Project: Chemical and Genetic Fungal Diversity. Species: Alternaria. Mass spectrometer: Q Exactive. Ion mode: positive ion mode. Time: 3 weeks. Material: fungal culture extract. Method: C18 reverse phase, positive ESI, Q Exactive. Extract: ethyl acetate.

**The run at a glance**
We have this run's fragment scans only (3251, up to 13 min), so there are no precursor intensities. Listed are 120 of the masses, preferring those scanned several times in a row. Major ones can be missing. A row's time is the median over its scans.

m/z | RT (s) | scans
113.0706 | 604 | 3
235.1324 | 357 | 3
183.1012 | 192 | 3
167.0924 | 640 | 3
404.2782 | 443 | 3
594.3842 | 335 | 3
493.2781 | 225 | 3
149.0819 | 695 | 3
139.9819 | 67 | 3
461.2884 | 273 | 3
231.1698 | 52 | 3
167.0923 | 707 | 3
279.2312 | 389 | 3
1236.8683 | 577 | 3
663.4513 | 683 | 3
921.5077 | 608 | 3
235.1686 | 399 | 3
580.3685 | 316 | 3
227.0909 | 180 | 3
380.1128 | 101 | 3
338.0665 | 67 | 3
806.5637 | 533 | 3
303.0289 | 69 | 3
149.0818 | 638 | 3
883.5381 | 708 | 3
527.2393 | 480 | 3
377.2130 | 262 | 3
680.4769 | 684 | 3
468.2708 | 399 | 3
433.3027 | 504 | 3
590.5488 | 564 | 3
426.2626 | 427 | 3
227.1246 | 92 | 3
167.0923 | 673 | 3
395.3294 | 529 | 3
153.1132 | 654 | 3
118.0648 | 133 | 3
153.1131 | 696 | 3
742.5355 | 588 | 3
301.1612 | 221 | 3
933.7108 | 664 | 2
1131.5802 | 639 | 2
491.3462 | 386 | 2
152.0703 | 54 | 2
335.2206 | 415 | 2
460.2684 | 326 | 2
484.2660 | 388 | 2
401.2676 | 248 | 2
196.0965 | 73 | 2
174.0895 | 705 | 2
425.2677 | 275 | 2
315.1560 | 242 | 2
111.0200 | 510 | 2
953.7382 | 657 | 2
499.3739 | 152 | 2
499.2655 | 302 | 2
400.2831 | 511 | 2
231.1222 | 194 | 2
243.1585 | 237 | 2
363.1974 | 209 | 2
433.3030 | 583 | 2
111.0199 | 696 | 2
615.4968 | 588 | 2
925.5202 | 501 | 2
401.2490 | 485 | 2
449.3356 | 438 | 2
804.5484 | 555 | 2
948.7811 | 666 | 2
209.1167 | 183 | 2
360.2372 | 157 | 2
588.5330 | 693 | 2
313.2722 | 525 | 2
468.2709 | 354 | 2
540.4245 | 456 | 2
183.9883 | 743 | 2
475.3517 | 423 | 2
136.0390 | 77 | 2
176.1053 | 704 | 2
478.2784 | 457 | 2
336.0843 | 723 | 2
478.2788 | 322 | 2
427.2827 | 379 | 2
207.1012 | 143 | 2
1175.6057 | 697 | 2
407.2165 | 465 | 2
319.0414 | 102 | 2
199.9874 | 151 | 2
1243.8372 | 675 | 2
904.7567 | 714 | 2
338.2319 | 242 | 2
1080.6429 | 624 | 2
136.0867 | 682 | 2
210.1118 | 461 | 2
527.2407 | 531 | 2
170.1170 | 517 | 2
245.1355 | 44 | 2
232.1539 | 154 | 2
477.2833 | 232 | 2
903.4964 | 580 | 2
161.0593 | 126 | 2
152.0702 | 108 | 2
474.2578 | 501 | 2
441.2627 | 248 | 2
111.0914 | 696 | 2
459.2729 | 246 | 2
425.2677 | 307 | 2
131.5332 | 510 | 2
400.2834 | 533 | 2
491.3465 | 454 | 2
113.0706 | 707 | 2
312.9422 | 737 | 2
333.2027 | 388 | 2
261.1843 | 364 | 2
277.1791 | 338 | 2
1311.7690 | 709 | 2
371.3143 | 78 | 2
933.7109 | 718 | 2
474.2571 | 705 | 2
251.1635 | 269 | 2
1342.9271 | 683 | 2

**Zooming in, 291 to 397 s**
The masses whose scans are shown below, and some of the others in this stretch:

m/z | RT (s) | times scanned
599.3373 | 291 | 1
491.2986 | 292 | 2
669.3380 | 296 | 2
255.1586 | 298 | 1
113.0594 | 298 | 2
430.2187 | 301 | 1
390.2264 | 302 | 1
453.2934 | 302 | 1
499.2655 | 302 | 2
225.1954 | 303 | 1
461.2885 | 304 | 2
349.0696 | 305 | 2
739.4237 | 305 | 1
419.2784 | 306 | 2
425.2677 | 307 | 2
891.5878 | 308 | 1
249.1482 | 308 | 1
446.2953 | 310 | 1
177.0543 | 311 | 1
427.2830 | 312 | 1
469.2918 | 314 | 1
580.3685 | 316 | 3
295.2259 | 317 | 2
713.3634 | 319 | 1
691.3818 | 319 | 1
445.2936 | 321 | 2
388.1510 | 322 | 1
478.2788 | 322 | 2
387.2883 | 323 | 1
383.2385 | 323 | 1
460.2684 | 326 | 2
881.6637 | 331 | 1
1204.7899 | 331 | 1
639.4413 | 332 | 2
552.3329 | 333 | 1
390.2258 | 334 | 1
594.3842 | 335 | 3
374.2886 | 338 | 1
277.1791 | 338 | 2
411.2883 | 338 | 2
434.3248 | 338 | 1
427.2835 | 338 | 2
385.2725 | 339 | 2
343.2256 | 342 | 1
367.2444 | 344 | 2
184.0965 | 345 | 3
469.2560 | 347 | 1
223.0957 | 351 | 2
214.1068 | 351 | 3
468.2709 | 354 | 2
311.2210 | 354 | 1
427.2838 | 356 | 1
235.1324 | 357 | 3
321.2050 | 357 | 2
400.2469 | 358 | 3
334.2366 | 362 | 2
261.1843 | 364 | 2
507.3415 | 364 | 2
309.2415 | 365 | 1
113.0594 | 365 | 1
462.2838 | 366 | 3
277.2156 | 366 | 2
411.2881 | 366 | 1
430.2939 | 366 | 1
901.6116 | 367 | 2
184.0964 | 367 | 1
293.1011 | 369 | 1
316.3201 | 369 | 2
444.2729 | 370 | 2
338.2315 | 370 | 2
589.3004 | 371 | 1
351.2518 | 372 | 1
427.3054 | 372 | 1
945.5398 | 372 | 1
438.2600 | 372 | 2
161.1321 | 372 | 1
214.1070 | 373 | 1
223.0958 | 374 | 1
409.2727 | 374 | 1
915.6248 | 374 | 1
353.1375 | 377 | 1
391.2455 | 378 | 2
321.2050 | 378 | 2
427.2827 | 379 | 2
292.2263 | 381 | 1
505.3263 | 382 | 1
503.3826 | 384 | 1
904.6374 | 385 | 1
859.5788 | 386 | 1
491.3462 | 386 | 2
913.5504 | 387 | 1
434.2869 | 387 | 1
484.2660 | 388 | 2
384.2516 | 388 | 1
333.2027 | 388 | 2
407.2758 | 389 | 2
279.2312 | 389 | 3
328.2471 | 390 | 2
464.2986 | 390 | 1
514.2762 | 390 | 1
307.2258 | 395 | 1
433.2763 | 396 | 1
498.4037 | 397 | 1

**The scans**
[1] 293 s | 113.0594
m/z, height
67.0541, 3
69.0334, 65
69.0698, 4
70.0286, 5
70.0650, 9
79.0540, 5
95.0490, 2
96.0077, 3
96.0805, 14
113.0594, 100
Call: Fragments with one fitting formula: 79.0540 C6H7+, 70.0286 C3H4NO+, 69.0698 C5H9+, 69.0334 C4H5O+.

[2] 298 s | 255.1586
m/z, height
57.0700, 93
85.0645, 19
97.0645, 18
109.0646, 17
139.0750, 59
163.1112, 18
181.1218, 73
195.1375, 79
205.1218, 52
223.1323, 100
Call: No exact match. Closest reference: Methyl jasmonate, CCC=CCC1C(=O)CCC1CC(=O)OC ([M+H]+ 225.1485), shifted by +30.0106 (+CH2O). Likely C14H22O4, observed as [M+H]+. The formula is firmer than the structure.
Fragment ions: m/z 223.1323 C13H19O3+ (loss of CH4O); m/z 205.1218 C13H17O2+; m/z 195.1375 C12H19O2+ (loss of C2H4O2); m/z 181.1218 C11H17O2+ (loss of C3H6O2); m/z 163.1112 C11H15O+ (loss of C3H8O3); m/z 139.0750 C8H11O2+; m/z 109.0646 C7H9O+; m/z 97.0645 C6H9O+; m/z 85.0645 C5H9O+; m/z 57.0700 C4H9+

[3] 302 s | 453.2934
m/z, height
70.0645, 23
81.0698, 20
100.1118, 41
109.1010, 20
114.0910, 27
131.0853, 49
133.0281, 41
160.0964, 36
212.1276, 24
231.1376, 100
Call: C24H41N2O6+; most likely C24H37NO6 as [M+NH4]+. No structure assigned.
Fragment ions: m/z 231.1376 C15H19O2+; m/z 212.1276 C11H18NO3+; m/z 160.0964 C7H14NO3+; m/z 133.0281 C8H5O2+; m/z 131.0853 C10H11+; m/z 114.0910 C6H12NO+; m/z 109.1010 C8H13+; m/z 100.1118 C6H14N+; m/z 81.0698 C6H9+; m/z 70.0645 C4H8N+

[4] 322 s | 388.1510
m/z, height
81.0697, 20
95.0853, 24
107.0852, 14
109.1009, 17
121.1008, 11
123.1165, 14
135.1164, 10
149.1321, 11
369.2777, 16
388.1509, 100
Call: Fragments with one fitting formula: 149.1321 C11H17+, 135.1164 C10H15+, 123.1165 C9H15+, 121.1008 C9H13+, 109.1009 C8H13+, 107.0852 C8H11+, 95.0853 C7H11+, 81.0697 C6H9+.

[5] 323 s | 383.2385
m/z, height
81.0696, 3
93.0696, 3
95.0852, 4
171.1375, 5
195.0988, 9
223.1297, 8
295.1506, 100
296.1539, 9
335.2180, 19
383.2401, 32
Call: C19H36NaO6+; most likely C19H36O6 as [M+Na]+. No structure assigned.
Fragment ions: m/z 383.2401 C19H36NaO6+ (precursor); m/z 335.2180 C18H32NaO4+ (loss of CH4O2); m/z 295.1506 C14H24NaO5+ (loss of C5H12O); m/z 223.1297 C11H20NaO3+; m/z 195.0988 C9H16NaO3+; m/z 171.1375 C10H19O2+; m/z 95.0852 C7H11+

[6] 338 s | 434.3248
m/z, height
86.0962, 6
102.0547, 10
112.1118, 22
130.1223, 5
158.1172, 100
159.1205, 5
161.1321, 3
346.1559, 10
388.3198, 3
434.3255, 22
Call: Ion formula probably C26H44NO4+.
Fragment ions: m/z 434.3255 C26H44NO4+ (precursor); m/z 158.1172 C8H16NO2+; m/z 130.1223 C7H16NO+; m/z 112.1118 C7H14N+; m/z 102.0547 C4H8NO2+; m/z 86.0962 C5H12N+

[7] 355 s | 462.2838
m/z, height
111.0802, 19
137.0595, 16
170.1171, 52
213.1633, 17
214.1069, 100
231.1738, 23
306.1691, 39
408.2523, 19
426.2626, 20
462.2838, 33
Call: Ion formula C26H40NO6+; adduct and structure open.
Fragment ions: m/z 462.2838 C26H40NO6+ (precursor); m/z 426.2626 C26H36NO4+ (loss of 2 H2O); m/z 408.2523 C26H34NO3+ (loss of 3 H2O); m/z 306.1691 C17H24NO4+; m/z 231.1738 C16H23O+; m/z 214.1069 C10H16NO4+; m/z 213.1633 C16H21+; m/z 170.1171 C9H16NO2+; m/z 137.0595 C8H9O2+; m/z 111.0802 C7H11O+

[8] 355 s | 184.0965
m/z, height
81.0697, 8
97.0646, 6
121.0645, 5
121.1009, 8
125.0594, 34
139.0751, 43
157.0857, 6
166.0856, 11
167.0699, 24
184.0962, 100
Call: C9H14NO3+; most likely C9H13NO3 as [M+H]+. No structure assigned.
Fragment ions: m/z 184.0962 C9H14NO3+ (precursor); m/z 167.0699 C9H11O3+ (loss of NH3); m/z 166.0856 C9H12NO2+ (loss of H2O); m/z 157.0857 C8H13O3+ (loss of HCN); m/z 139.0751 C8H11O2+ (loss of CH3NO); m/z 125.0594 C7H9O2+ (loss of C2H5NO); m/z 121.0645 C8H9O+ (loss of CH5NO2); m/z 97.0646 C6H9O+ (loss of C3H5NO2); m/z 81.0697 C6H9+
Structure candidates for C9H13NO3 [M+H]+, most likely first: 20% 3-Aipta, CC(=O)C1=C(O)C(C(C)C)NC1=O; 80% other

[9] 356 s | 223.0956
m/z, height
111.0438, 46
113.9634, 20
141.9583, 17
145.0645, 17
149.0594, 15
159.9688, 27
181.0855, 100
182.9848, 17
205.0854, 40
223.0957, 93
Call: C12H15O4+; most likely C12H14O4 as [M+H]+. No structure assigned.
Fragment ions: m/z 223.0957 C12H15O4+ (precursor); m/z 205.0854 C12H13O3+ (loss of H2O); m/z 181.0855 C10H13O3+ (loss of C2H2O); m/z 149.0594 C9H9O2+ (loss of C3H6O2); m/z 145.0645 C10H9O+ (loss of C2H6O3); m/z 111.0438 C6H7O2+

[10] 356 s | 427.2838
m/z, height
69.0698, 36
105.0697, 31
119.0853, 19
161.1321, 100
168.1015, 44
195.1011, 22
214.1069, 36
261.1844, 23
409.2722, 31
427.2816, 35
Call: Ion formula C27H39O4+; adduct and structure open.
Fragment ions: m/z 427.2816 C27H39O4+ (precursor); m/z 409.2722 C27H37O3+ (loss of H2O); m/z 261.1844 C17H25O2+; m/z 195.1011 C11H15O3+; m/z 161.1321 C12H17+; m/z 119.0853 C9H11+; m/z 105.0697 C8H9+; m/z 69.0698 C5H9+

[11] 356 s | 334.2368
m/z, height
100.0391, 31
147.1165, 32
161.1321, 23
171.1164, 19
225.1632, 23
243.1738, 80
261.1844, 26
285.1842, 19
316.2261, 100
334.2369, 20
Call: Ion formula C20H32NO3+; adduct and structure open.
Fragment ions: m/z 334.2369 C20H32NO3+ (precursor); m/z 316.2261 C20H30NO2+ (loss of H2O); m/z 285.1842 C19H25O2+; m/z 261.1844 C17H25O2+ (loss of C3H7NO); m/z 243.1738 C17H23O+ (loss of C3H9NO2); m/z 225.1632 C17H21+; m/z 171.1164 C13H15+; m/z 161.1321 C12H17+; m/z 147.1165 C11H15+; m/z 100.0391 C4H6NO2+

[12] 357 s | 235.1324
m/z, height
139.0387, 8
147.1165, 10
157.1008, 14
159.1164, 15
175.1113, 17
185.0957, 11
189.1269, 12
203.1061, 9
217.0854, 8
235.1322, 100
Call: Ion formula C14H19O3+; adduct and structure open.
Fragment ions: m/z 235.1322 C14H19O3+ (precursor); m/z 203.1061 C13H15O2+ (loss of CH4O); m/z 189.1269 C13H17O+ (loss of CH2O2); m/z 185.0957 C13H13O+; m/z 175.1113 C12H15O+ (loss of C2H4O2); m/z 159.1164 C12H15+ (loss of C2H4O3); m/z 157.1008 C12H13+ (loss of C2H6O3); m/z 147.1165 C11H15+ (loss of C3H4O3); m/z 139.0387 C7H7O3+ (loss of C7H12)

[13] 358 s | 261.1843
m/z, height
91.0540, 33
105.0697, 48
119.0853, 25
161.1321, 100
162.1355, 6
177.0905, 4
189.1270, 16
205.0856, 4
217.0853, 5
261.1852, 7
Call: Ion formula C17H25O2+; adduct and structure open.
Fragment ions: m/z 261.1852 C17H25O2+ (precursor); m/z 189.1270 C13H17O+ (loss of C4H8O); m/z 177.0905 C11H13O2+ (loss of C6H12); m/z 161.1321 C12H17+; m/z 119.0853 C9H11+; m/z 105.0697 C8H9+; m/z 91.0540 C7H7+

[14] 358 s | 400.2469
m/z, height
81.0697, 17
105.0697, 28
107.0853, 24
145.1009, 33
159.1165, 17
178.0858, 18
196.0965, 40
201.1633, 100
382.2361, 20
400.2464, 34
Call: Level 3: C24H33NO4 | [M+H]+ | Altersetin or isomer | CC=CC=CC1C=CC2CC(C)CCC2C1(C)C(O)=C1C(=O)C(C(C)O)N=C1O Ambiguous: CC=CC=CC1C=CC2CC(C)CCC2C1(C)C(=O)c1c(O)[nH]c(C(C)O)c1O fits too.
Fragment ions: m/z 400.2464 C24H34NO4+ (precursor); m/z 382.2361 C24H32NO3+ (loss of H2O); m/z 201.1633 C15H21+; m/z 196.0965 C10H14NO3+; m/z 178.0858 C10H12NO2+; m/z 159.1165 C12H15+; m/z 145.1009 C11H13+; m/z 107.0853 C8H11+; m/z 105.0697 C8H9+; m/z 81.0697 C6H9+

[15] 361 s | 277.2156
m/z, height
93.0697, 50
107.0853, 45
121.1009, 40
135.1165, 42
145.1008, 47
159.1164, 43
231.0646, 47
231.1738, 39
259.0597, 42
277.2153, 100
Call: Ion formula C18H29O2+; adduct and structure open. Possibly formed in the source.
Fragment ions: m/z 277.2153 C18H29O2+ (precursor); m/z 231.1738 C16H23O+ (loss of C2H6O); m/z 159.1164 C12H15+; m/z 145.1008 C11H13+; m/z 135.1165 C10H15+; m/z 121.1009 C9H13+; m/z 107.0853 C8H11+; m/z 93.0697 C7H9+

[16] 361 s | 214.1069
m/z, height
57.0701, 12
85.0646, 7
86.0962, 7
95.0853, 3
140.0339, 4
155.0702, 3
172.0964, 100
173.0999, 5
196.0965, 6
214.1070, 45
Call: Ion formula C10H16NO4+; adduct and structure open.
Fragment ions: m/z 214.1070 C10H16NO4+ (precursor); m/z 196.0965 C10H14NO3+ (loss of H2O); m/z 172.0964 C8H14NO3+ (loss of C2H2O); m/z 86.0962 C5H12N+; m/z 85.0646 C5H9O+; m/z 57.0701 C4H9+

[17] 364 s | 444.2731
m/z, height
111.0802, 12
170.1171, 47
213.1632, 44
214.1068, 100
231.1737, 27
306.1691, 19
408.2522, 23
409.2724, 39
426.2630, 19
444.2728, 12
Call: Ion formula C26H38NO5+; adduct and structure open.
Fragment ions: m/z 444.2728 C26H38NO5+ (precursor); m/z 426.2630 C26H36NO4+ (loss of H2O); m/z 408.2522 C26H34NO3+ (loss of 2 H2O); m/z 306.1691 C17H24NO4+; m/z 231.1737 C16H23O+; m/z 214.1068 C10H16NO4+; m/z 213.1632 C16H21+; m/z 170.1171 C9H16NO2+; m/z 111.0802 C7H11O+

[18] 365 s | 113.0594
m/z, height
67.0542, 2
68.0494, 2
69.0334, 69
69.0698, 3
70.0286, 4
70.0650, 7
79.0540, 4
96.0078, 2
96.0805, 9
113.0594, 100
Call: Ion formula C6H9O2+; adduct and structure open.
Fragment ions: m/z 113.0594 C6H9O2+ (precursor); m/z 69.0698 C5H9+ (loss of CO2); m/z 69.0334 C4H5O+ (loss of C2H4O)
Structure candidates for C6H10O3 [M+H-H2O]+, most likely first: 39% (Hydroxyethyl)methacrylate, C=C(C)C(=O)OCCO; 61% other

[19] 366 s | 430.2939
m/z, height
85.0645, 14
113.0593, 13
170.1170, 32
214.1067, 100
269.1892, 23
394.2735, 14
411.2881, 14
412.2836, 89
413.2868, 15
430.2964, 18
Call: Level 3: C26H39NO4 | [M+H]+ | CCC(C)c1c(O)c(C(=O)C2C3C(C)CC(C)CC3C=CC2C2(C)OC2C)c(O)n1C or isomer.
Fragment ions: m/z 430.2964 C26H40NO4+ (precursor); m/z 412.2836 C26H38NO3+ (loss of H2O); m/z 394.2735 C26H36NO2+ (loss of 2 H2O); m/z 214.1067 C10H16NO4+; m/z 170.1170 C9H16NO2+

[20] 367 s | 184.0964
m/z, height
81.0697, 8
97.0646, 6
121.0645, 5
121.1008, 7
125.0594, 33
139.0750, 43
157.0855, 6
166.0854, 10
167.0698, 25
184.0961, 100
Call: C9H14NO3+; most likely C9H13NO3 as [M+H]+. No structure assigned.
Fragment ions: m/z 184.0961 C9H14NO3+ (precursor); m/z 167.0698 C9H11O3+ (loss of NH3); m/z 166.0854 C9H12NO2+ (loss of H2O); m/z 157.0855 C8H13O3+ (loss of HCN); m/z 139.0750 C8H11O2+ (loss of CH3NO); m/z 125.0594 C7H9O2+ (loss of C2H5NO); m/z 121.0645 C8H9O+ (loss of CH5NO2); m/z 97.0646 C6H9O+ (loss of C3H5NO2); m/z 81.0697 C6H9+
Structure candidates for C9H13NO3 [M+H]+, most likely first: 10% 3-Aipta, CC(=O)C1=C(O)C(C(C)C)NC1=O; 90% other

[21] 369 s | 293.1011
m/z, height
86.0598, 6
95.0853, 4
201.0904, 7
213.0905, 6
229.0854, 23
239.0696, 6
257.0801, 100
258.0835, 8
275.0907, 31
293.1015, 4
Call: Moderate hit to Altenuene, COc1cc(O)c2c(c1)C1=CC(O)C(O)CC1(C)OC2=O; C15H16O6 as [M+H]+. The formula is firmer than the structure.
Fragment ions: m/z 293.1015 C15H17O6+ (precursor); m/z 275.0907 C15H15O5+ (loss of H2O); m/z 257.0801 C15H13O4+ (loss of 2 H2O); m/z 239.0696 C15H11O3+ (loss of 3 H2O); m/z 229.0854 C14H13O3+ (loss of CH2O2 + H2O); m/z 213.0905 C14H13O2+ (loss of CH4O4); m/z 201.0904 C13H13O2+ (loss of C2H4O4)

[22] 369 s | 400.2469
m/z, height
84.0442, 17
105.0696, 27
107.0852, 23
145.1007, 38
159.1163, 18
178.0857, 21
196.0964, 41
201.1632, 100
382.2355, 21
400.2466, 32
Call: Level 3: C24H33NO4 | [M+H]+ | Altersetin or isomer | CC=CC=CC1C=CC2CC(C)CCC2C1(C)C(O)=C1C(=O)C(C(C)O)N=C1O The isomer CC=CC=CC1C=CC2CC(C)CCC2C1(C)C(=O)c1c(O)[nH]c(C(C)O)c1O fits about as well.
Fragment ions: m/z 400.2466 C24H34NO4+ (precursor); m/z 382.2355 C24H32NO3+ (loss of H2O); m/z 201.1632 C15H21+; m/z 196.0964 C10H14NO3+; m/z 178.0857 C10H12NO2+; m/z 159.1163 C12H15+; m/z 145.1007 C11H13+; m/z 107.0852 C8H11+; m/z 105.0696 C8H9+; m/z 84.0442 C4H6NO+

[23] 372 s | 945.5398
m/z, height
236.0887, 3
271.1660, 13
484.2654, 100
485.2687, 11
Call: Ion formula probably C52H78N2NaO12+. Another ion of the same compound would help confirm this.
Fragment ions: m/z 484.2654 C26H39NNaO6+; m/z 271.1660 C16H24NaO2+

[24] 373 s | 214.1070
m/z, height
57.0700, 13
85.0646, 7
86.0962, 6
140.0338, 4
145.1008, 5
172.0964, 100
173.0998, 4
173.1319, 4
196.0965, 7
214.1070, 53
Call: Ion formula C10H16NO4+; adduct and structure open.
Fragment ions: m/z 214.1070 C10H16NO4+ (precursor); m/z 196.0965 C10H14NO3+ (loss of H2O); m/z 172.0964 C8H14NO3+ (loss of C2H2O); m/z 140.0338 C6H6NO3+ (loss of C4H10O); m/z 86.0962 C5H12N+; m/z 85.0646 C5H9O+; m/z 57.0700 C4H9+

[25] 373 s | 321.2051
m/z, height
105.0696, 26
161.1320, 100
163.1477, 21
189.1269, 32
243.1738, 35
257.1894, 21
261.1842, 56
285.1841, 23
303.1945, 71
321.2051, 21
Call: Ion formula C19H29O4+; adduct and structure open.
Fragment ions: m/z 321.2051 C19H29O4+ (precursor); m/z 303.1945 C19H27O3+ (loss of H2O); m/z 285.1841 C19H25O2+ (loss of 2 H2O); m/z 261.1842 C17H25O2+ (loss of C2H4O2); m/z 257.1894 C18H25O+ (loss of CH2O2 + H2O); m/z 243.1738 C17H23O+ (loss of C2H6O3); m/z 189.1269 C13H17O+; m/z 163.1477 C12H19+; m/z 161.1320 C12H17+; m/z 105.0696 C8H9+

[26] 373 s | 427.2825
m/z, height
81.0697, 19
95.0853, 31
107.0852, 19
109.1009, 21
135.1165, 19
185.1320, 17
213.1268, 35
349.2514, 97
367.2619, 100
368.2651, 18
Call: Ion formula C27H39O4+; adduct and structure open.
Fragment ions: m/z 367.2619 C25H35O2+ (loss of C2H4O2); m/z 349.2514 C25H33O+ (loss of C2H6O3); m/z 213.1268 C15H17O+; m/z 185.1320 C14H17+; m/z 135.1165 C10H15+; m/z 109.1009 C8H13+; m/z 107.0852 C8H11+; m/z 95.0853 C7H11+; m/z 81.0697 C6H9+

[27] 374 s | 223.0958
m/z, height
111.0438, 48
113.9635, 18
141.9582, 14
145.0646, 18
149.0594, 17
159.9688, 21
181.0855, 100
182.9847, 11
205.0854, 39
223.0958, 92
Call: C12H15O4+; most likely C12H14O4 as [M+H]+. No structure assigned.
Fragment ions: m/z 223.0958 C12H15O4+ (precursor); m/z 205.0854 C12H13O3+ (loss of H2O); m/z 181.0855 C10H13O3+ (loss of C2H2O); m/z 149.0594 C9H9O2+ (loss of C3H6O2); m/z 145.0646 C10H9O+ (loss of C2H6O3); m/z 111.0438 C6H7O2+

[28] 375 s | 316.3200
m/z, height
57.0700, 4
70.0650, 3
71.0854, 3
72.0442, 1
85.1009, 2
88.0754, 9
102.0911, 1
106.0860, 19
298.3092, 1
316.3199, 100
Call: Ion formula C19H42NO2+; adduct and structure open.
Fragment ions: m/z 316.3199 C19H42NO2+ (precursor); m/z 298.3092 C19H40NO+ (loss of H2O); m/z 85.1009 C6H13+; m/z 71.0854 C5H11+; m/z 57.0700 C4H9+

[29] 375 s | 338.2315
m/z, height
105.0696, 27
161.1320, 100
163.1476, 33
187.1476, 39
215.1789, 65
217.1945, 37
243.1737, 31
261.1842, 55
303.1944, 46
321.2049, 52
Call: C19H32NO4+; most likely C19H28O4 as [M+NH4]+. No structure assigned.
Fragment ions: m/z 321.2049 C19H29O4+ (loss of NH3); m/z 303.1944 C19H27O3+ (loss of H2O + NH3); m/z 261.1842 C17H25O2+ (loss of C2H7NO2); m/z 243.1737 C17H23O+; m/z 217.1945 C16H25+; m/z 215.1789 C16H23+; m/z 187.1476 C14H19+; m/z 163.1476 C12H19+; m/z 161.1320 C12H17+; m/z 105.0696 C8H9+

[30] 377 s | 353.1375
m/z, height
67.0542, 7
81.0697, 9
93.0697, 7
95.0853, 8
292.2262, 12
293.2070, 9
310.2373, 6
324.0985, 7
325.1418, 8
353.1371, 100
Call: Ion formula probably C21H21O5+. Another ion of the same compound would help confirm this.
Fragment ions: m/z 353.1371 C21H21O5+ (precursor); m/z 325.1418 C20H21O4+ (loss of CO); m/z 324.0985 C19H16O5+•; m/z 95.0853 C7H11+; m/z 93.0697 C7H9+; m/z 81.0697 C6H9+; m/z 67.0542 C5H7+

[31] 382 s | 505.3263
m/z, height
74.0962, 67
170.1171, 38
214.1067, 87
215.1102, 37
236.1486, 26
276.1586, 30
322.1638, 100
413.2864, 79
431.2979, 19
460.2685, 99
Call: Ion formula probably C28H45N2O6+.
Fragment ions: m/z 460.2685 C26H38NO6+ (loss of C2H7N); m/z 322.1638 C17H24NO5+; m/z 276.1586 C16H22NO3+; m/z 236.1486 C10H22NO5+; m/z 214.1067 C10H16NO4+; m/z 170.1171 C9H16NO2+; m/z 74.0962 C4H12N+

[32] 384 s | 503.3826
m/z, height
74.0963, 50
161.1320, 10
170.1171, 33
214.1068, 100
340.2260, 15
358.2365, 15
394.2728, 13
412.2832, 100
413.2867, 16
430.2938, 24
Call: Fragments with one fitting formula: 170.1171 C9H16NO2+, 161.1320 C12H17+, 74.0963 C4H12N+. Tentative formulas, best first: C30H51N2O4+, score 0.21.

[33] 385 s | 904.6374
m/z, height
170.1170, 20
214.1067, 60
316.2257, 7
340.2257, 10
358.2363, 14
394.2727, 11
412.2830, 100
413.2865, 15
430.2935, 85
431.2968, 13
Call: Fragments with one fitting formula: 170.1170 C9H16NO2+.

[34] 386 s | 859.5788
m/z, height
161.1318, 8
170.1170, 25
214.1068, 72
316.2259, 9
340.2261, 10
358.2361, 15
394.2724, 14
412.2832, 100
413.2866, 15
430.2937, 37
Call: Ion formula probably C52H79N2O8+. Another ion of the same compound would help confirm this.
Fragment ions: m/z 430.2937 C26H40NO4+; m/z 412.2832 C26H38NO3+; m/z 394.2724 C26H36NO2+; m/z 358.2361 C22H32NO3+; m/z 340.2261 C22H30NO2+; m/z 316.2259 C20H30NO2+; m/z 214.1068 C10H16NO4+; m/z 170.1170 C9H16NO2+; m/z 161.1318 C12H17+

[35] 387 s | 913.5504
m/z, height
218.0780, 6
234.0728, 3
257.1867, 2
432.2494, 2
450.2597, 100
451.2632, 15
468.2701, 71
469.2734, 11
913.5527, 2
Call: Ion formula probably C52H78N2NaO10+.
Fragment ions: m/z 913.5527 C52H78N2NaO10+ (precursor); m/z 468.2701 C26H39NNaO5+; m/z 450.2597 C26H37NNaO4+; m/z 218.0780 C10H13NNaO3+

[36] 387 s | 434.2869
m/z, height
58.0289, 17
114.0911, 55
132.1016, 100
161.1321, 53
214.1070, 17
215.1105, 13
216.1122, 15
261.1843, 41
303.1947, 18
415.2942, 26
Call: Fragments with one fitting formula: 161.1321 C12H17+, 132.1016 C6H14NO2+, 114.0911 C6H12NO+, 58.0289 C2H4NO+.

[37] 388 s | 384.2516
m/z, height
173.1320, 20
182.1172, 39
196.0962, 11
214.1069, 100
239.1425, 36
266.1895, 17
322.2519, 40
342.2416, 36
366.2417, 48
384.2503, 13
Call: Ion formula probably C24H34NO3+.
Fragment ions: m/z 384.2503 C24H34NO3+ (precursor); m/z 366.2417 C24H32NO2+ (loss of H2O); m/z 342.2416 C22H32NO2+ (loss of C2H2O); m/z 322.2519 C23H32N+ (loss of CH2O3); m/z 266.1895 C19H24N+; m/z 239.1425 C17H19O+; m/z 196.0962 C10H14NO3+; m/z 182.1172 C10H16NO2+; m/z 173.1320 C13H17+

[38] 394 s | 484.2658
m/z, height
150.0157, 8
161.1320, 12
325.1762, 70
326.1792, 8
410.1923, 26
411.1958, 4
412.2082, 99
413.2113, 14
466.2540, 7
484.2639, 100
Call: Ion formula probably C26H39NNaO6+. Another ion of the same compound would help confirm this.
Fragment ions: m/z 484.2639 C26H39NNaO6+ (precursor); m/z 466.2540 C26H37NNaO5+ (loss of H2O); m/z 412.2082 C22H31NNaO5+ (loss of C4H8O); m/z 410.1923 C22H29NNaO5+ (loss of C4H10O); m/z 325.1762 C19H26NaO3+; m/z 161.1320 C12H17+; m/z 150.0157 C5H5NNaO3+

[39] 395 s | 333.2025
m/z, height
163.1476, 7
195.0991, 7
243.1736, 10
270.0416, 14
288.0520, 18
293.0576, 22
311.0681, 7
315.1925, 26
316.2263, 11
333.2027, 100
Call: C18H30NaO4+; most likely C18H30O4 as [M+Na]+. No structure assigned.

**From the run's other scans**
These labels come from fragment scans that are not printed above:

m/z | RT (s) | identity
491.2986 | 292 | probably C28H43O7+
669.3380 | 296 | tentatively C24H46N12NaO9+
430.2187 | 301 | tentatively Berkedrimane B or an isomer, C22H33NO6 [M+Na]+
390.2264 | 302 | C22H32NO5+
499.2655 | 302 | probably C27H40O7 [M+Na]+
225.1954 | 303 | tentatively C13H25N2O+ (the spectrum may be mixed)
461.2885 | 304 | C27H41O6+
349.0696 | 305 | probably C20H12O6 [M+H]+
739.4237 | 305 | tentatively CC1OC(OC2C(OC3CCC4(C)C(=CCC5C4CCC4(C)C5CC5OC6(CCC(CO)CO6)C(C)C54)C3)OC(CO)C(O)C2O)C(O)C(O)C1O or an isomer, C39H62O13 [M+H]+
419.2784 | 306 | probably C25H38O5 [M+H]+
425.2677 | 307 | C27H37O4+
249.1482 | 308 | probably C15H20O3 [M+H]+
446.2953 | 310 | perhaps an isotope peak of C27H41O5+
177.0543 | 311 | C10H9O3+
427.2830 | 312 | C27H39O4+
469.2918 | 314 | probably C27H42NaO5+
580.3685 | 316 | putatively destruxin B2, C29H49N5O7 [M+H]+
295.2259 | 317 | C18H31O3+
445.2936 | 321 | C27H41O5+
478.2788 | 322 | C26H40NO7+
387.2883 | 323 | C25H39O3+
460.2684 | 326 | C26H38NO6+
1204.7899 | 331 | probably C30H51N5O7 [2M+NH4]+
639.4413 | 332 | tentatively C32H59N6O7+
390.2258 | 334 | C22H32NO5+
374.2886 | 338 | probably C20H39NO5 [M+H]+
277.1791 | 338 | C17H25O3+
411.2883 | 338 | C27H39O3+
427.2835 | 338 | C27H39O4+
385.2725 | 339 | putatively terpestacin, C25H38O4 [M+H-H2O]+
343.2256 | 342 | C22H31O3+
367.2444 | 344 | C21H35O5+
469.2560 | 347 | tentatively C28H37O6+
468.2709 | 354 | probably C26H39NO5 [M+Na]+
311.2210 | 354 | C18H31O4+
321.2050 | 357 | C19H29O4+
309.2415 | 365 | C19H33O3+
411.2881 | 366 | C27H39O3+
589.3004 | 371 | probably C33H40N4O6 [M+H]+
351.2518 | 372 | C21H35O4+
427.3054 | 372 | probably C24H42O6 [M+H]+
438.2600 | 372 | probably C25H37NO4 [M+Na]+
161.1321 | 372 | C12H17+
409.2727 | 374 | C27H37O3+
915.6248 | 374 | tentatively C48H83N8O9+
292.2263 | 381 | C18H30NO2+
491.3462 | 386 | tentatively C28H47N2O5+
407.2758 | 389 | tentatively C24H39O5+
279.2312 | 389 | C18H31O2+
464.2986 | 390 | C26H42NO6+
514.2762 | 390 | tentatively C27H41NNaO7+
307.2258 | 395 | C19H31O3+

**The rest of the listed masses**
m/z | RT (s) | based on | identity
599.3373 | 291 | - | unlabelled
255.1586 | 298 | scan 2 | probably C14H22O4 [M+H]+
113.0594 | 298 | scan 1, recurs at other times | unlabelled (perhaps background, or a peak's tail)
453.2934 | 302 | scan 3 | probably C24H37NO6 [M+NH4]+
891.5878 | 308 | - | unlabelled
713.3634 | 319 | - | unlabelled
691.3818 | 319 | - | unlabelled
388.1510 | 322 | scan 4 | unlabelled
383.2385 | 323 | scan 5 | probably C19H36O6 [M+Na]+
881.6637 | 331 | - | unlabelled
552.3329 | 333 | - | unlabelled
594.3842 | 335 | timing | probably [M+H]+ of the molecule that gives 1204.7899 (C30H51N5O7)
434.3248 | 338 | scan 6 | tentatively C26H44NO4+
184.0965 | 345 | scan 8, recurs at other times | probably C9H13NO3 [M+H]+ (perhaps background, or a peak's tail)
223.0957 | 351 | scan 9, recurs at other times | probably C12H14O4 [M+H]+ (perhaps background, or a peak's tail)
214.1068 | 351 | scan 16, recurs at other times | C10H16NO4+ (perhaps background, or a peak's tail)
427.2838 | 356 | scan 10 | C27H39O4+
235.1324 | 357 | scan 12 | C14H19O3+
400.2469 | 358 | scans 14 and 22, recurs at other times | tentatively Altersetin or an isomer, C24H33NO4 [M+H]+ (perhaps background, or a peak's tail)
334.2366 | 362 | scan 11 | C20H32NO3+
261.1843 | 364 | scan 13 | C17H25O2+
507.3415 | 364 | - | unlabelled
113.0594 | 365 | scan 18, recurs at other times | C6H9O2+ (perhaps background, or a peak's tail)
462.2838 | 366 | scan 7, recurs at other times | C26H40NO6+ (perhaps background, or a peak's tail)
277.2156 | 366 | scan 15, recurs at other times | C18H29O2+ (perhaps background, or a peak's tail)
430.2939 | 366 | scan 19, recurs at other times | tentatively CCC(C)c1c(O)c(C(=O)C2C3C(C)CC(C)CC3C=CC2C2(C)OC2C)c(O)n1C or an isomer, C26H39NO4 [M+H]+ (perhaps background, or a peak's tail)
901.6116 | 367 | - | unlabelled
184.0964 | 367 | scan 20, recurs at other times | probably C9H13NO3 [M+H]+ (perhaps background, or a peak's tail)
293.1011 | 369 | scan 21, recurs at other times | tentatively Altenuene or an isomer, C15H16O6 [M+H]+ (perhaps background, or a peak's tail)
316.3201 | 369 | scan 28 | C19H42NO2+
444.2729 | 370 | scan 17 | C26H38NO5+
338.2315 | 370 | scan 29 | probably C19H28O4 [M+NH4]+
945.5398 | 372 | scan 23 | tentatively C52H78N2NaO12+
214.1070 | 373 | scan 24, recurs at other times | C10H16NO4+ (perhaps background, or a peak's tail)
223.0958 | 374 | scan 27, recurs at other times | probably C12H14O4 [M+H]+ (perhaps background, or a peak's tail)
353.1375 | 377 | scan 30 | tentatively C21H21O5+
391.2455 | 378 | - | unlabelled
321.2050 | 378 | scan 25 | C19H29O4+
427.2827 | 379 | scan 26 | C27H39O4+
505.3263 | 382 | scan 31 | tentatively C28H45N2O6+
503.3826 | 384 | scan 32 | unlabelled
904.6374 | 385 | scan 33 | unlabelled
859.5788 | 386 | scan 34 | tentatively C52H79N2O8+
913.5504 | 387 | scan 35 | tentatively C52H78N2NaO10+
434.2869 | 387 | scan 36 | unlabelled
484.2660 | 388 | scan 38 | tentatively C26H39NNaO6+
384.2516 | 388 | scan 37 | tentatively C24H34NO3+
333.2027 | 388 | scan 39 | probably C18H30O4 [M+Na]+
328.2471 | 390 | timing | probably [M+NH4]+ of the molecule that gives 333.2027 (C18H30O4)
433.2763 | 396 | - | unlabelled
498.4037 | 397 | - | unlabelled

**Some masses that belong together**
- At 331 s, 2 masses probably come from one molecule, C30H51N5O7: 1204.7899 [2M+NH4]+ and 594.3842 [M+H]+.
- At 388 s, 2 masses probably come from one molecule, C18H30O4: 333.2027 [M+Na]+ and 328.2471 [M+NH4]+.